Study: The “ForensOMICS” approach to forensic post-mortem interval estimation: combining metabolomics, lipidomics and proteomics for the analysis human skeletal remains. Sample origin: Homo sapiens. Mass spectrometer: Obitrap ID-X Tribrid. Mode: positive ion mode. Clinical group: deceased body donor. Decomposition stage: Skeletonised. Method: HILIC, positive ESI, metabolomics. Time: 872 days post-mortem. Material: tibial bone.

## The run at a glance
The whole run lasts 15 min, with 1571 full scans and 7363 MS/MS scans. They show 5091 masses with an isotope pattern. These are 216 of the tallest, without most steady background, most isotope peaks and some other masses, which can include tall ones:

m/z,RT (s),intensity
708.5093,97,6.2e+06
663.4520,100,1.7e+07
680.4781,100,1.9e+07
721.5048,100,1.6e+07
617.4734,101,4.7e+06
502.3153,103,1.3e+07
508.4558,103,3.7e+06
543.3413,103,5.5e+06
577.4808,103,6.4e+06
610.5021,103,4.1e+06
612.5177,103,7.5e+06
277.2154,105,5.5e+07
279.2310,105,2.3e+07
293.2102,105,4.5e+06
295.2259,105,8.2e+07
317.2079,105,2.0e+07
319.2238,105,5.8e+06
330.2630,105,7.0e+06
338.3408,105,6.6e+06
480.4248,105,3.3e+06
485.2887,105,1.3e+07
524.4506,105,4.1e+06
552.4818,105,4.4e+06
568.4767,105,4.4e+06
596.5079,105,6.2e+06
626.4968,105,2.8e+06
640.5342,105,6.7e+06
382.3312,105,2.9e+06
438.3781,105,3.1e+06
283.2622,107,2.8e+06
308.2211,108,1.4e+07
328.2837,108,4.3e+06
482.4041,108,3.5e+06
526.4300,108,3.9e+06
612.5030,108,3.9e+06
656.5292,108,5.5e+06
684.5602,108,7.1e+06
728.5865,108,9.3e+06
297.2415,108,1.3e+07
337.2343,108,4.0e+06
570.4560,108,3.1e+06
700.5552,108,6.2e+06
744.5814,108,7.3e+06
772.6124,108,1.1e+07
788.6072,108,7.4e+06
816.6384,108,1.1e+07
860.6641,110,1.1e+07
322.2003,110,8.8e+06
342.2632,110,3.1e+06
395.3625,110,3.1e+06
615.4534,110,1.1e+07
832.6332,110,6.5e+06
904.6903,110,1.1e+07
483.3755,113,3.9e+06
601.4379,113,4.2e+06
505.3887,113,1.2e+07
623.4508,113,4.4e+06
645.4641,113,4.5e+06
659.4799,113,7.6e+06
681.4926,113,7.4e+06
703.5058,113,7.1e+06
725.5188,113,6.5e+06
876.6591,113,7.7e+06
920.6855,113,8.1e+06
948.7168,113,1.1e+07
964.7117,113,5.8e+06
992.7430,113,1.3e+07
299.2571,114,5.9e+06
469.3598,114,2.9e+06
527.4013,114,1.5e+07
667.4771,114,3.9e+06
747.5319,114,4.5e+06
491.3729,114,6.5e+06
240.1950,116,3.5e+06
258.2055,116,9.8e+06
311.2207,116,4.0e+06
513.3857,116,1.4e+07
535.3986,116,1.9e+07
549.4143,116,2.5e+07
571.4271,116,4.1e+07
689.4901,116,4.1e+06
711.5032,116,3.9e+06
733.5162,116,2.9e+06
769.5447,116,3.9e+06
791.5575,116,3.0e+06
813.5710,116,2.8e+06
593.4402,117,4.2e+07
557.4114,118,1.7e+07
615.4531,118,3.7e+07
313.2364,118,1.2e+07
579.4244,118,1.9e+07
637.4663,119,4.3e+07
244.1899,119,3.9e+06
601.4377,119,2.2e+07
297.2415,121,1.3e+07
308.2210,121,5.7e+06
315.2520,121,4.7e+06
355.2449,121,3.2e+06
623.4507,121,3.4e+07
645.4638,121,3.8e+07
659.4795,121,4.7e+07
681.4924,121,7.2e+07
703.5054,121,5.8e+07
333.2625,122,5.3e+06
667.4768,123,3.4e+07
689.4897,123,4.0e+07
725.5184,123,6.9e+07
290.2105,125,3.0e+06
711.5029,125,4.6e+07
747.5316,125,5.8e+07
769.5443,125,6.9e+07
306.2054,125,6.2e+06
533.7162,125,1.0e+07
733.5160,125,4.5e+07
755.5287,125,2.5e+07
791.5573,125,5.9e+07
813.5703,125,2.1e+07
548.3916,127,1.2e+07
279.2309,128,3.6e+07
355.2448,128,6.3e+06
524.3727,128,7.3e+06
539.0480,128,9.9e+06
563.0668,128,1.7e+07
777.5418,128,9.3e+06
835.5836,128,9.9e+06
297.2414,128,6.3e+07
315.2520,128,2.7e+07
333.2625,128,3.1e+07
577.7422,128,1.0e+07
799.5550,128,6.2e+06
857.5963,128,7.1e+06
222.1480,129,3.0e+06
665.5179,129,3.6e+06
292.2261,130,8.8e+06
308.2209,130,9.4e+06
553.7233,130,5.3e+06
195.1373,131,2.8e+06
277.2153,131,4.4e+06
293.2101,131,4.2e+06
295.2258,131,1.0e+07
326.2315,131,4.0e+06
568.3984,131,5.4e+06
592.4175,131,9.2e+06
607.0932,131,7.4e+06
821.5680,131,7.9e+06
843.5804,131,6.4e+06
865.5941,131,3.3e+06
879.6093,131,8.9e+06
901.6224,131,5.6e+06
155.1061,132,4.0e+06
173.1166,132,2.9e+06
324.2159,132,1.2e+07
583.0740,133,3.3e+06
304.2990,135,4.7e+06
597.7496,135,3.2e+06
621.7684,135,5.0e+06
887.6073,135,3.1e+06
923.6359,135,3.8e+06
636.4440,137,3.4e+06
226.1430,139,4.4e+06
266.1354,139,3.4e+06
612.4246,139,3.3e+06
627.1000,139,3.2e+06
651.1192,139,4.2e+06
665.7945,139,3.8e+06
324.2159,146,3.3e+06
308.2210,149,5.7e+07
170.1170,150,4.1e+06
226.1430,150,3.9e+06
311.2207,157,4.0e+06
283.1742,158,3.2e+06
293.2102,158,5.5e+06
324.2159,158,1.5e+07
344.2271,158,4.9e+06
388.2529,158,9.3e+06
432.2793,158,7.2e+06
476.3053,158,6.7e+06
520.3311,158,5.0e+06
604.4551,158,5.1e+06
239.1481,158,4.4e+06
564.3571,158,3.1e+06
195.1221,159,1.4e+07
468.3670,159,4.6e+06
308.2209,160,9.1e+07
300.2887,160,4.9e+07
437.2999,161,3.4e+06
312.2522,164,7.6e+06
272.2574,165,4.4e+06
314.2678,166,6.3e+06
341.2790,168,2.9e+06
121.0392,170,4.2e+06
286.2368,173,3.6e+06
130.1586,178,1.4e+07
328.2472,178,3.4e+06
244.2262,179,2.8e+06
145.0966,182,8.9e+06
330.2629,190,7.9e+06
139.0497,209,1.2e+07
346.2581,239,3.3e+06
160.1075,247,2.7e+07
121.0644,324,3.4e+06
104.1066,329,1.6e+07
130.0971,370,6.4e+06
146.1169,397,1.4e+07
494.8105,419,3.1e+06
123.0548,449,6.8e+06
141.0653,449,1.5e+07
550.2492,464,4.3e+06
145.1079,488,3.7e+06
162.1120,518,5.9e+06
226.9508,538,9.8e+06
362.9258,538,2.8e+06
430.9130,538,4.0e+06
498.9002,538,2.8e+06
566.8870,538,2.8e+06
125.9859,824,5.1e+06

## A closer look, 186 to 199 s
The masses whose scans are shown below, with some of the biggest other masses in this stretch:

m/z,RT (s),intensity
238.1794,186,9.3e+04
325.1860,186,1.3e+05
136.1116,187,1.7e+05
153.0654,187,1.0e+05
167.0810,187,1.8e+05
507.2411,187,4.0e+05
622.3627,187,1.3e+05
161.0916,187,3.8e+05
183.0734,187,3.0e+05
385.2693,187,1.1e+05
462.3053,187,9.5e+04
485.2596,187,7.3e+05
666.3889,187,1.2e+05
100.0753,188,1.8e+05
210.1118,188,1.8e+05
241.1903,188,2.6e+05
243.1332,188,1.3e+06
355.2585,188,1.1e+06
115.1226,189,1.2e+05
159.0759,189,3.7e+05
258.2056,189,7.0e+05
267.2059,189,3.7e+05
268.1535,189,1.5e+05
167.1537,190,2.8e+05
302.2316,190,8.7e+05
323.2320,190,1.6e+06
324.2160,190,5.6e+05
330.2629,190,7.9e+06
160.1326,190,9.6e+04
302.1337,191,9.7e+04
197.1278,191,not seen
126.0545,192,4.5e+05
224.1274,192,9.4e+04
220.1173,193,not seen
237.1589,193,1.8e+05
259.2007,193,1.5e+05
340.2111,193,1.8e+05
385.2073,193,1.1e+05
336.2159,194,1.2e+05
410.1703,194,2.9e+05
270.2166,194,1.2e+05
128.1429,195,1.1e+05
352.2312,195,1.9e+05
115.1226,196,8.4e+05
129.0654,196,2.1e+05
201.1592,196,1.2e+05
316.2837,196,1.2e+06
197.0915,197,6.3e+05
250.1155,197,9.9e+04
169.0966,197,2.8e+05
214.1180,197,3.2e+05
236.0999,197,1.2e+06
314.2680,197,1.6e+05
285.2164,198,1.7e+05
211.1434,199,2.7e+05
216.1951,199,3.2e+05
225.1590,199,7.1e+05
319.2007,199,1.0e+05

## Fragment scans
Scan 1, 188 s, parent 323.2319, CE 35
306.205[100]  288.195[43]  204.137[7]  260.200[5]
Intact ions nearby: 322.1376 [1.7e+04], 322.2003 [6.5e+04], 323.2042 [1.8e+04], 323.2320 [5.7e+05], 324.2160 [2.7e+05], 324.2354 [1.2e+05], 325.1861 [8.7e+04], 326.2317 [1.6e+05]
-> The ion is C18H31N2O3+. (p = 0.99).
Assigned peaks: 204.137 C13H18NO+; 260.200 C17H26NO+ (CH5NO2 lost); 288.195 C18H26NO2+ (H2O + NH3 lost); 306.205 C18H28NO3+ (NH3 lost)

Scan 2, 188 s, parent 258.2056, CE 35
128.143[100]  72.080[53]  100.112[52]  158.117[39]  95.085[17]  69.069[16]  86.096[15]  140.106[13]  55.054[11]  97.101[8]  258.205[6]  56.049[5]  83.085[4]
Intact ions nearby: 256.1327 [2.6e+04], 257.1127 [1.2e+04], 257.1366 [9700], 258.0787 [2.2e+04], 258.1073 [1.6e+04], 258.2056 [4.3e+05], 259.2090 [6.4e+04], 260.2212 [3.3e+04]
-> Ion formula probably C14H28NO3+. (p = 0.83).
Assigned peaks: 55.054 C4H7+; 56.049 C3H6N+; 69.069 C5H9+; 72.080 C4H10N+; 83.085 C6H11+; 86.096 C5H12N+; 95.085 C7H11+; 97.101 C7H13+; 100.112 C6H14N+; 128.143 C8H18N+; 140.106 C8H14NO+; 158.117 C8H16NO2+; 258.205 precursor

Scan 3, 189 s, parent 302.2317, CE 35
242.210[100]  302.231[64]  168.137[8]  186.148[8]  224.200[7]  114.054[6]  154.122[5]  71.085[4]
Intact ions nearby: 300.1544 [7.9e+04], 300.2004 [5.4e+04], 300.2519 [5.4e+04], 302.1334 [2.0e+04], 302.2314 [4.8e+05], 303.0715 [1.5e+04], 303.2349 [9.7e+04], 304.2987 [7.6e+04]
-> Likely formula C16H31NO4 ([M+H]+, ion C16H32NO4+). (p = 0.99).
Assigned peaks: 71.085 C5H11+; 114.054 C5H8NO2+; 154.122 C9H16NO+; 168.137 C10H18NO+; 186.148 C10H20NO2+; 224.200 C14H26NO+ (C2H6O3 lost); 242.210 C14H28NO2+ (C2H4O2 lost); 302.231 precursor

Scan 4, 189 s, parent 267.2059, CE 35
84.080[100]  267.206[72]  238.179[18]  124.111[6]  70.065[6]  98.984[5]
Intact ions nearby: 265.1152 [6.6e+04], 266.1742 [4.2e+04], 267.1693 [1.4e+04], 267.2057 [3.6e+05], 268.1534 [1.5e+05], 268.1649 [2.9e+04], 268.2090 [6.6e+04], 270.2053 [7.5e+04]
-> Likely formula C15H26N2O2 ([M+H]+, ion C15H27N2O2+). (p = 0.85).
Assigned peaks: 70.065 C4H8N+; 84.080 C5H10N+; 124.111 C8H14N+; 238.179 C14H24NO2+ (CH3N lost); 267.206 precursor

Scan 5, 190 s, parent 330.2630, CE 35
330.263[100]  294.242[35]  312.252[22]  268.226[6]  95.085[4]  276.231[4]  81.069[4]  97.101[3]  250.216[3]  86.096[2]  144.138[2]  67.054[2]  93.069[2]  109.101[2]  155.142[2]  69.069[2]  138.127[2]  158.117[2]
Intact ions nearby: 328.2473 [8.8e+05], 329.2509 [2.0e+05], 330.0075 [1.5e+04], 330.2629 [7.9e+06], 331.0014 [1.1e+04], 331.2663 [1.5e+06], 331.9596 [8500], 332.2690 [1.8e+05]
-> Likely formula C18H35NO4 ([M+H]+, ion C18H36NO4+). (p = 0.82).
Assigned peaks: 67.054 C5H7+; 69.069 C5H9+; 81.069 C6H9+; 86.096 C5H12N+; 93.069 C7H9+; 95.085 C7H11+; 97.101 C7H13+; 109.101 C8H13+; 138.127 C9H16N+; 144.138 C8H18NO+; 155.142 C10H19O+; 158.117 C8H16NO2+; 250.216 C16H28NO+; 268.226 C16H30NO2+ (C2H6O2 lost); 276.231 C18H30NO+ (3 H2O lost); 294.242 C18H32NO2+ (2 H2O lost); 312.252 C18H34NO3+ (H2O lost); 330.263 precursor

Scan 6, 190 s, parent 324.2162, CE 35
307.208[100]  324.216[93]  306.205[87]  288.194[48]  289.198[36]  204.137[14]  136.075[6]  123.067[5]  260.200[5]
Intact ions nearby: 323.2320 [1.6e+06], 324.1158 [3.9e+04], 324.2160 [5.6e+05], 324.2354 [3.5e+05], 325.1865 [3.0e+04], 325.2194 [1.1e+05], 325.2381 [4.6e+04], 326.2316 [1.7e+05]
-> Likely formula C18H29NO4 ([M+H]+, ion C18H30NO4+). (p = 0.96).
Chance of each structure for C18H29NO4 [M+H]+: Cc1nc(CCCCCCC(O)CCCCC(=O)O)ccc1O (in silico): 0.15; something else: 0.85
Assigned peaks: 136.075 C8H10NO+; 204.137 C13H18NO+; 260.200 C17H26NO+ (CH2O2 + H2O lost); 288.194 C18H26NO2+ (2 H2O lost); 306.205 C18H28NO3+ (H2O lost); 324.216 precursor

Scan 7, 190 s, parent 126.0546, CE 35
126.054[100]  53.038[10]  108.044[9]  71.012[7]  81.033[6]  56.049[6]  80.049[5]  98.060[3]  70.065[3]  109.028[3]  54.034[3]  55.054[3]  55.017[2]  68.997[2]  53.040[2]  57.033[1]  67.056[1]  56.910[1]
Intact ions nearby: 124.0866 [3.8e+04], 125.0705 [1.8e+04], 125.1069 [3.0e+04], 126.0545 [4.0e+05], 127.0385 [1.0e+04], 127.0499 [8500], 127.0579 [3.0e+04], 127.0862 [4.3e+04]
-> The ion is C6H8NO2+. (p = 1.00).
Assigned peaks: 53.038 C4H5+ (C2H3NO2 lost); 54.034 C3H4N+ (C3H4O2 lost); 55.017 C3H3O+ (C3H5NO lost); 55.054 C4H7+ (C2HNO2 lost); 56.049 C3H6N+ (C3H2O2 lost); 57.033 C3H5O+ (C3H3NO lost); 68.997 C3HO2+ (C3H7N lost); 70.065 C4H8N+ (C2O2 lost); 71.012 C3H3O2+ (C3H5N lost); 80.049 C5H6N+ (CH2O2 lost); 81.033 C5H5O+ (CH3NO lost); 98.060 C5H8NO+ (CO lost); 108.044 C6H6NO+ (H2O lost); 109.028 C6H5O2+ (NH3 lost); 126.054 precursor

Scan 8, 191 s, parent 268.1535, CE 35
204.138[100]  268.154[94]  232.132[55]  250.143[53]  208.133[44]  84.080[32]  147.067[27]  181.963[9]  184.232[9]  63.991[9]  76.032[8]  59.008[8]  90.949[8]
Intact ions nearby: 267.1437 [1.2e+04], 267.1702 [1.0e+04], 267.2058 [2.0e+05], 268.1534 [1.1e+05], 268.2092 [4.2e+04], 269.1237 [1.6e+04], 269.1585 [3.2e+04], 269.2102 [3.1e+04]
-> Likely formula C14H21NO4 ([M+H]+, ion C14H22NO4+). (p = 0.87).
Assigned peaks: 84.080 C5H10N+; 147.067 C9H9NO+•; 204.138 C13H18NO+ (CH2O2 + H2O lost); 208.133 C12H18NO2+ (C2H4O2 lost); 232.132 C14H18NO2+ (2 H2O lost); 250.143 C14H20NO3+ (H2O lost); 268.154 precursor

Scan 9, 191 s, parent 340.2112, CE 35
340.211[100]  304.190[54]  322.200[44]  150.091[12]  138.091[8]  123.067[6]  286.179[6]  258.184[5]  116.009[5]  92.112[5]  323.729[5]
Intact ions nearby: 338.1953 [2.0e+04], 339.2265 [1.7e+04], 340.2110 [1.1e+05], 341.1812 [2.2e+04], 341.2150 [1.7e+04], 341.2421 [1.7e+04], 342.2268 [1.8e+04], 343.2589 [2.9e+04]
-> Likely formula C18H29NO5 ([M+H]+, ion C18H30NO5+). (p = 0.92).
Assigned peaks: 123.067 C7H9NO+•; 138.091 C8H12NO+; 150.091 C9H12NO+; 258.184 C17H24NO+; 286.179 C18H24NO2+ (3 H2O lost); 304.190 C18H26NO3+ (2 H2O lost); 322.200 C18H28NO4+ (H2O lost); 340.211 precursor

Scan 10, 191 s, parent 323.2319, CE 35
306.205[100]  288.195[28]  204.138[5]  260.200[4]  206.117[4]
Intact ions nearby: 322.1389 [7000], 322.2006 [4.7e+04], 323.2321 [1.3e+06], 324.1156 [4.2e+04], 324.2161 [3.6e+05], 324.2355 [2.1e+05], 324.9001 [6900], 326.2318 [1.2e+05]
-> The ion is C18H31N2O3+. (p = 0.99).
Assigned peaks: 204.138 C13H18NO+; 206.117 C12H16NO2+; 260.200 C17H26NO+ (CH5NO2 lost); 288.195 C18H26NO2+ (H2O + NH3 lost); 306.205 C18H28NO3+ (NH3 lost)

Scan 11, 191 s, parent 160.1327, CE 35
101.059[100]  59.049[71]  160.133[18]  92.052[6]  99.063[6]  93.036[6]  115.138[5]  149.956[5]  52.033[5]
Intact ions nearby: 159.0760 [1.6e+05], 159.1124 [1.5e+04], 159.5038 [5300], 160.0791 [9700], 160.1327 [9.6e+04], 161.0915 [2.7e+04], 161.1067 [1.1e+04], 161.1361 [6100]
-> [M]+ of C8H18NO2; best candidate, uncertain: Carpronium, COC(=O)CCC[N+](C)(C)C. (p = 0.53).
Chance of each structure for C8H18NO2 [M]+: Carpronium, COC(=O)CCC[N+](C)(C)C: 0.53; methacholine, CC(=O)OC(C)C[N+](C)(C)C: 0.04; something else: 0.43
Assigned peaks: 59.049 C3H7O+; 101.059 C5H9O2+ (C3H9N lost); 160.133 precursor

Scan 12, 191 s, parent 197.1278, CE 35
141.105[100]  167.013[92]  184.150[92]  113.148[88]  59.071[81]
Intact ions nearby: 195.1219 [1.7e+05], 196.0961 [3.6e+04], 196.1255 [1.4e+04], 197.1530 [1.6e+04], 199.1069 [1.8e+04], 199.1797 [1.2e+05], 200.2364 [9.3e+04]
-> Likely formula C10H16N2O2 ([M+H]+, ion C10H17N2O2+). Much of the strong signal is not assigned to this ion.

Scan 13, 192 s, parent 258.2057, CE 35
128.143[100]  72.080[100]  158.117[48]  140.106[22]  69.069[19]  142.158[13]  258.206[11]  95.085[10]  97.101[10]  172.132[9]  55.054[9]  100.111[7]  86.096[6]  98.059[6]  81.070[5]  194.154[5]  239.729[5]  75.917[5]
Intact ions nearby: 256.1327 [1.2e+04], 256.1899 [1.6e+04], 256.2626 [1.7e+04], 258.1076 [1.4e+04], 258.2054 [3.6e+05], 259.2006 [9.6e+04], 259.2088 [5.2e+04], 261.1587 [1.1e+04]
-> Ion formula probably C14H28NO3+. (p = 0.83).
Assigned peaks: 55.054 C4H7+; 69.069 C5H9+; 72.080 C4H10N+; 81.070 C6H9+; 86.096 C5H12N+; 95.085 C7H11+; 97.101 C7H13+; 98.059 C5H8NO+; 100.111 C6H14N+; 128.143 C8H18N+; 140.106 C8H14NO+; 142.158 C9H20N+; 158.117 C8H16NO2+; 172.132 C9H18NO2+ (C5H10O lost); 194.154 C12H20NO+; 258.206 precursor

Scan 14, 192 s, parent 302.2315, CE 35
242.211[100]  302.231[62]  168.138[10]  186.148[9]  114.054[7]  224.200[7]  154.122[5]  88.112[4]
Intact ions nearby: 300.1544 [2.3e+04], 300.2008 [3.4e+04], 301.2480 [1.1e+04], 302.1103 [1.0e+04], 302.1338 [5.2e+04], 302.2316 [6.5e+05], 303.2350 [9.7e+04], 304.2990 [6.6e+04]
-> Likely formula C16H31NO4 ([M+H]+, ion C16H32NO4+). (p = 0.99).
Assigned peaks: 88.112 C5H14N+; 114.054 C5H8NO2+; 154.122 C9H16NO+; 168.138 C10H18NO+; 186.148 C10H20NO2+; 224.200 C14H26NO+ (C2H6O3 lost); 242.211 C14H28NO2+ (C2H4O2 lost); 302.231 precursor

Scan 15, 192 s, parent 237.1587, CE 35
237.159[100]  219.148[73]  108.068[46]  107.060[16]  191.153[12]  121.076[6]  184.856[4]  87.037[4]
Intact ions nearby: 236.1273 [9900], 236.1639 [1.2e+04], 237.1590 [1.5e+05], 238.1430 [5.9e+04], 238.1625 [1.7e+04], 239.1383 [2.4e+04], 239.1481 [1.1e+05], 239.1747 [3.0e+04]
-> Likely formula C13H20N2O2 ([M+H]+, ion C13H21N2O2+). (p = 0.99).
Assigned peaks: 107.060 C6H7N2+; 108.068 C6H8N2+•; 121.076 C7H9N2+; 191.153 C12H19N2+ (CH2O2 lost); 219.148 C13H19N2O+ (H2O lost); 237.159 precursor

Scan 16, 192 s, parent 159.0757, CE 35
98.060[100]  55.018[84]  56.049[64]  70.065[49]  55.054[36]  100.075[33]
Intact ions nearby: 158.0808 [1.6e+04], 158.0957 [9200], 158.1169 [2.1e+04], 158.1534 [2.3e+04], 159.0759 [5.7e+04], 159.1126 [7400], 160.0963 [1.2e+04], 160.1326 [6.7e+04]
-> The ion is C6H11N2O3+. (p = 0.99).
Chance of each structure for C6H10N2O3 [M+H]+: (5-oxopyrrolidin-2-yl)methylcarbamic acid, O=C(O)NCC1CCC(=O)N1: 0.08; 3-(2-oxo-1,3-oxazolidin-5-yl)propanamide, NC(=O)CCC1CNC(=O)O1: 0.05; (6-oxopiperidin-3-yl)carbamic acid, O=C(O)NC1CCC(=O)NC1: 0.03; something else: 0.84
Assigned peaks: 55.018 C3H3O+; 55.054 C4H7+; 56.049 C3H6N+; 70.065 C4H8N+ (C2H3NO3 lost); 98.060 C5H8NO+ (CH3NO2 lost); 100.075 C5H10NO+ (CHNO2 lost)

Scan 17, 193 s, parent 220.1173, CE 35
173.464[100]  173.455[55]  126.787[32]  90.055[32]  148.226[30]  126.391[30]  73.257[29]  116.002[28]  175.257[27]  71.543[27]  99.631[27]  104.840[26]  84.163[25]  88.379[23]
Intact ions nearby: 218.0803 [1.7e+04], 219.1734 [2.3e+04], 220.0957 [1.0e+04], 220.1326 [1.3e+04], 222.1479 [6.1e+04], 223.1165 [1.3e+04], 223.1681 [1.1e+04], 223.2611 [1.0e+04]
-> The ion is C9H18NO5+. This scan alone may not settle the call. Much of the strong signal is not assigned to this ion.

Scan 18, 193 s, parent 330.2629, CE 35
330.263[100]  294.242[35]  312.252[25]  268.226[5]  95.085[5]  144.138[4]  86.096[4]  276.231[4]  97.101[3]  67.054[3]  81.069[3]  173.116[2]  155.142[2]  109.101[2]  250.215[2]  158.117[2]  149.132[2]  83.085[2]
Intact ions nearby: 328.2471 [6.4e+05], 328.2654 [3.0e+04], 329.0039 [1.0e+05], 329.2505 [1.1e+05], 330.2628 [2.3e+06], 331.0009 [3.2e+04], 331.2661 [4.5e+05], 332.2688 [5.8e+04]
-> Likely formula C18H35NO4 ([M+H]+, ion C18H36NO4+). (p = 0.81).
Assigned peaks: 67.054 C5H7+; 81.069 C6H9+; 83.085 C6H11+; 86.096 C5H12N+; 95.085 C7H11+; 97.101 C7H13+; 109.101 C8H13+; 144.138 C8H18NO+; 149.132 C11H17+; 155.142 C10H19O+; 158.117 C8H16NO2+; 173.116 C9H17O3+; 250.215 C16H28NO+; 268.226 C16H30NO2+ (C2H6O2 lost); 276.231 C18H30NO+ (3 H2O lost); 294.242 C18H32NO2+ (2 H2O lost); 312.252 C18H34NO3+ (H2O lost); 330.263 precursor

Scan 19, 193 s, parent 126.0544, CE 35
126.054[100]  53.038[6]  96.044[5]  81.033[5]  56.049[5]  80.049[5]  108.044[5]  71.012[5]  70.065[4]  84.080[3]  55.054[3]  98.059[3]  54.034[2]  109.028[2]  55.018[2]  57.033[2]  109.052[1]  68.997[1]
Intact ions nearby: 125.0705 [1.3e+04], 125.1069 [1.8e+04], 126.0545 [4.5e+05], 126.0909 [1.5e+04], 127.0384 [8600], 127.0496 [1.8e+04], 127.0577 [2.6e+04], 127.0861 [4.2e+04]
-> The ion is C6H8NO2+. (p = 1.00).
Assigned peaks: 53.038 C4H5+ (C2H3NO2 lost); 54.034 C3H4N+ (C3H4O2 lost); 55.018 C3H3O+ (C3H5NO lost); 55.054 C4H7+ (C2HNO2 lost); 56.049 C3H6N+ (C3H2O2 lost); 57.033 C3H5O+ (C3H3NO lost); 68.997 C3HO2+ (C3H7N lost); 70.065 C4H8N+ (C2O2 lost); 71.012 C3H3O2+ (C3H5N lost); 80.049 C5H6N+ (CH2O2 lost); 81.033 C5H5O+ (CH3NO lost); 96.044 C5H6NO+ (CH2O lost); 98.059 C5H8NO+ (CO lost); 108.044 C6H6NO+ (H2O lost); 109.028 C6H5O2+ (NH3 lost); 109.052 C6H7NO+•; 126.054 precursor

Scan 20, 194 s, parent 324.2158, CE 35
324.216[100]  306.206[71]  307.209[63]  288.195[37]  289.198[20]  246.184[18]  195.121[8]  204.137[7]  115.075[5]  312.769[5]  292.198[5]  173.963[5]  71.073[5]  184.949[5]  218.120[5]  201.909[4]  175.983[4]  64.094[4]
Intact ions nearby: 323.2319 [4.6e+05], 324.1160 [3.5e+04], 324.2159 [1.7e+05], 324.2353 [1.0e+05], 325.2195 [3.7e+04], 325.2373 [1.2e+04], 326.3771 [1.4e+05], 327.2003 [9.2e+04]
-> Likely formula C18H29NO4 ([M+H]+, ion C18H30NO4+). (p = 0.93).
Chance of each structure for C18H29NO4 [M+H]+: Cc1nc(CCCCCCC(O)CCCCC(=O)O)ccc1O (in silico): 0.15; something else: 0.85
Assigned peaks: 115.075 C6H11O2+; 204.137 C13H18NO+; 246.184 C16H24NO+ (C2H6O3 lost); 288.195 C18H26NO2+ (2 H2O lost); 306.206 C18H28NO3+ (H2O lost); 324.216 precursor

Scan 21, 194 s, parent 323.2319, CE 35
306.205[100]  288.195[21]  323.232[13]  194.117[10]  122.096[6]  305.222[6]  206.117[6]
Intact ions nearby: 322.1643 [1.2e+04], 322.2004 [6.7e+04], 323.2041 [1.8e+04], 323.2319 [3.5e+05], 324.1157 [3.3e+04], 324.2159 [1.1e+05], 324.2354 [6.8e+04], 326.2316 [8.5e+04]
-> The ion is C18H31N2O3+. (p = 0.99).
Assigned peaks: 122.096 C8H12N+; 194.117 C11H16NO2+; 206.117 C12H16NO2+; 288.195 C18H26NO2+ (H2O + NH3 lost); 305.222 C18H29N2O2+ (H2O lost); 306.205 C18H28NO3+ (NH3 lost); 323.232 precursor

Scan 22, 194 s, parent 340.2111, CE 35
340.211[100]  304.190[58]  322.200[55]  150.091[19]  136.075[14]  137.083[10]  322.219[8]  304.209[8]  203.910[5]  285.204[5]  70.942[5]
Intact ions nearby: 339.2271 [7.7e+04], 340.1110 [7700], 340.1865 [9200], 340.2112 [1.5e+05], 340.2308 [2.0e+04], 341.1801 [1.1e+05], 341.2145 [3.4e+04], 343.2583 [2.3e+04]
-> Likely formula C18H29NO5 ([M+H]+, ion C18H30NO5+). (p = 0.93).
Assigned peaks: 136.075 C8H10NO+; 137.083 C8H11NO+•; 150.091 C9H12NO+; 285.204 C16H29O4+ (C2HNO lost); 304.190 C18H26NO3+ (2 H2O lost); 322.200 C18H28NO4+ (H2O lost); 340.211 precursor

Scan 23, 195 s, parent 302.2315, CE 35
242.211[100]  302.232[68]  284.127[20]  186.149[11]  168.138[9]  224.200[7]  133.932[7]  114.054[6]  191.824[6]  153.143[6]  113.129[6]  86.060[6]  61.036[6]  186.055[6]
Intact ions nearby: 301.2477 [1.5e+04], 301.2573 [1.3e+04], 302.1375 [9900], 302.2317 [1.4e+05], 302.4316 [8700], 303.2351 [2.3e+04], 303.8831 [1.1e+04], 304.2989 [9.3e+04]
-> Likely formula C16H31NO4 ([M+H]+, ion C16H32NO4+). (p = 0.94).
Assigned peaks: 86.060 C4H8NO+; 114.054 C5H8NO2+; 168.138 C10H18NO+; 186.149 C10H20NO2+; 224.200 C14H26NO+ (C2H6O3 lost); 242.211 C14H28NO2+ (C2H4O2 lost); 302.232 precursor

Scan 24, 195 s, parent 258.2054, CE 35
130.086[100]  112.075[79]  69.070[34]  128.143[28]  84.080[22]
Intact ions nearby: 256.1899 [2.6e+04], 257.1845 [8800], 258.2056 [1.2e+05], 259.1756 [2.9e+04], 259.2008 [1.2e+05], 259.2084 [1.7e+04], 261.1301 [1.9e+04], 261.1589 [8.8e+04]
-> The ion is C14H28NO3+. (p = 0.98).
Assigned peaks: 69.070 C5H9+; 84.080 C5H10N+; 112.075 C6H10NO+; 128.143 C8H18N+; 130.086 C6H12NO2+

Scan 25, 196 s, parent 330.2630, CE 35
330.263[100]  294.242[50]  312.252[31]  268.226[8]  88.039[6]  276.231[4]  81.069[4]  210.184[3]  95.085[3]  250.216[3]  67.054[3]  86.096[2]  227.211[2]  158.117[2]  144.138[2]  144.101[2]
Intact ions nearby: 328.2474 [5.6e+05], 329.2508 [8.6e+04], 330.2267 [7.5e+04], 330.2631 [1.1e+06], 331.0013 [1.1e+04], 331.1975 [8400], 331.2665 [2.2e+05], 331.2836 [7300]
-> Likely formula C18H35NO4 ([M+H]+, ion C18H36NO4+). (p = 0.81).
Assigned peaks: 67.054 C5H7+; 81.069 C6H9+; 86.096 C5H12N+; 88.039 C3H6NO2+; 95.085 C7H11+; 144.101 C7H14NO2+; 144.138 C8H18NO+; 158.117 C8H16NO2+; 210.184 C13H24NO+; 250.216 C16H28NO+; 268.226 C16H30NO2+ (C2H6O2 lost); 276.231 C18H30NO+ (3 H2O lost); 294.242 C18H32NO2+ (2 H2O lost); 312.252 C18H34NO3+ (H2O lost); 330.263 precursor

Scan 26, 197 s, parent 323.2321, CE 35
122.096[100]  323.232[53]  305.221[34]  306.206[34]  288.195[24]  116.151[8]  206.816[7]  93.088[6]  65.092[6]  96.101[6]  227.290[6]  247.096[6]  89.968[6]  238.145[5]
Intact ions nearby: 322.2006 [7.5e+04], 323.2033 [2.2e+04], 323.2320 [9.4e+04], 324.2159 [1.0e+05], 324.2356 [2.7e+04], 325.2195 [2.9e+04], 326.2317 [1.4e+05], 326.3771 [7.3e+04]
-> The ion is C18H31N2O3+. (p = 0.99).
Assigned peaks: 122.096 C8H12N+; 288.195 C18H26NO2+ (H2O + NH3 lost); 305.221 C18H29N2O2+ (H2O lost); 306.206 C18H28NO3+ (NH3 lost); 323.232 precursor

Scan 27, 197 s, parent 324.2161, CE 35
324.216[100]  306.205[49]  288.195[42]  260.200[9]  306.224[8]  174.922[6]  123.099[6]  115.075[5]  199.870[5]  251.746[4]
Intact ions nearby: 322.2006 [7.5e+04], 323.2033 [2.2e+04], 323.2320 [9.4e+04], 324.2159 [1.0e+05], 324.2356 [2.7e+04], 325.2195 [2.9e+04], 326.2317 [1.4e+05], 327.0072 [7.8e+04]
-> Likely formula C18H29NO4 ([M+H]+, ion C18H30NO4+). (p = 0.91).
Assigned peaks: 115.075 C6H11O2+; 260.200 C17H26NO+ (CH2O2 + H2O lost); 288.195 C18H26NO2+ (2 H2O lost); 306.205 C18H28NO3+ (H2O lost); 324.216 precursor

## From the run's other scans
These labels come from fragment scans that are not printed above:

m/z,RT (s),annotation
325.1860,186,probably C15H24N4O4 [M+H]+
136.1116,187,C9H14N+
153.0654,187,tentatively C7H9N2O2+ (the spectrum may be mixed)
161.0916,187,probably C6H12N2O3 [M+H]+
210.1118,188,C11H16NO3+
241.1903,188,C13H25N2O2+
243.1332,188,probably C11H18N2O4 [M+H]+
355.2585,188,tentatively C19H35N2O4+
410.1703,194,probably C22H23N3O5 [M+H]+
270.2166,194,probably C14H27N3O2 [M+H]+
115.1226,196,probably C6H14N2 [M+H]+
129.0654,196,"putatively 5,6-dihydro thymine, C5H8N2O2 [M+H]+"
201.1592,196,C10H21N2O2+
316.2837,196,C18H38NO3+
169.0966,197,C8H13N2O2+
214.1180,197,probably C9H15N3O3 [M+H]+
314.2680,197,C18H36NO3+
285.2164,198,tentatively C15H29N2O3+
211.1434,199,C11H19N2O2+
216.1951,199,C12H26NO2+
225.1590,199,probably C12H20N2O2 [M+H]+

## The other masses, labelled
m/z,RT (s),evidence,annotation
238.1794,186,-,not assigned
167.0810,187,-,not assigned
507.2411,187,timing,probably [2M+Na]+ of the molecule that gives 243.1332 (C11H18N2O4)
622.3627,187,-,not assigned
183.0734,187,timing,probably [M+Na]+ of the molecule that gives 161.0916 (C6H12N2O3)
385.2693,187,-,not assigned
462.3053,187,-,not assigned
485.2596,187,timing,probably [2M+H]+ of the molecule that gives 243.1332 (C11H18N2O4)
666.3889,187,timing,probably [2M+NH4]+ of the molecule that gives 325.1860 (C15H24N4O4)
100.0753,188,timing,probably an in-source fragment of the molecule that gives 159.0759 (C6H11N2O3+)
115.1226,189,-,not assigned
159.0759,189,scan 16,C6H11N2O3+
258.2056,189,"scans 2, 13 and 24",tentatively C14H28NO3+
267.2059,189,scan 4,probably C15H26N2O2 [M+H]+
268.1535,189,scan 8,probably C14H21NO4 [M+H]+
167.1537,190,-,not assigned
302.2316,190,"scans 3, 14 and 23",probably C16H31NO4 [M+H]+
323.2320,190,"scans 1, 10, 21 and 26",C18H31N2O3+
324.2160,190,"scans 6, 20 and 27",probably C18H29NO4 [M+H]+
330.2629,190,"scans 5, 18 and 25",probably C18H35NO4 [M+H]+
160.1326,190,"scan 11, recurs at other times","tentatively Carpronium, C8H18NO2 [M]+ (perhaps background, or a peak's tail)"
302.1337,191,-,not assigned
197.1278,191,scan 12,"probably C10H16N2O2 [M+H]+ (the spectrum may be mixed) (not in the survey scan, so doubtful)"
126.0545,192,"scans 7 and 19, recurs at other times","C6H8NO2+ (perhaps background, or a peak's tail)"
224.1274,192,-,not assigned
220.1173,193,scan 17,"probably C9H18NO5+ (the spectrum may be mixed) (not in the survey scan, so doubtful)"
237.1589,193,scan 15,probably C13H20N2O2 [M+H]+
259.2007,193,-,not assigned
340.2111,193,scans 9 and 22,probably C18H29NO5 [M+H]+
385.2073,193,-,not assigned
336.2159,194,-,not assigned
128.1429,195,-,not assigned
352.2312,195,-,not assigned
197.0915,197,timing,probably [M+H-NH3]+ of the molecule that gives 214.1180 (C9H15N3O3)
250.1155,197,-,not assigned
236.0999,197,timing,probably [M+Na]+ of the molecule that gives 214.1180 (C9H15N3O3)
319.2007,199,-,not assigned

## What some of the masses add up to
- At 186 s, 2 masses probably come from one molecule, C15H24N4O4: 325.1860 [M+H]+ and 666.3889 [2M+NH4]+.
- At 187 s, 2 masses probably come from one molecule, C6H12N2O3: 161.0916 [M+H]+ and 183.0734 [M+Na]+.
- At 188 s, 3 masses probably come from one molecule, C11H18N2O4: 243.1332 [M+H]+, 485.2596 [2M+H]+ and 507.2411 [2M+Na]+.
- At 197 s, 3 masses probably come from one molecule, C9H15N3O3: 214.1180 [M+H]+, 236.0999 [M+Na]+ and 197.0915 [M+H-NH3]+.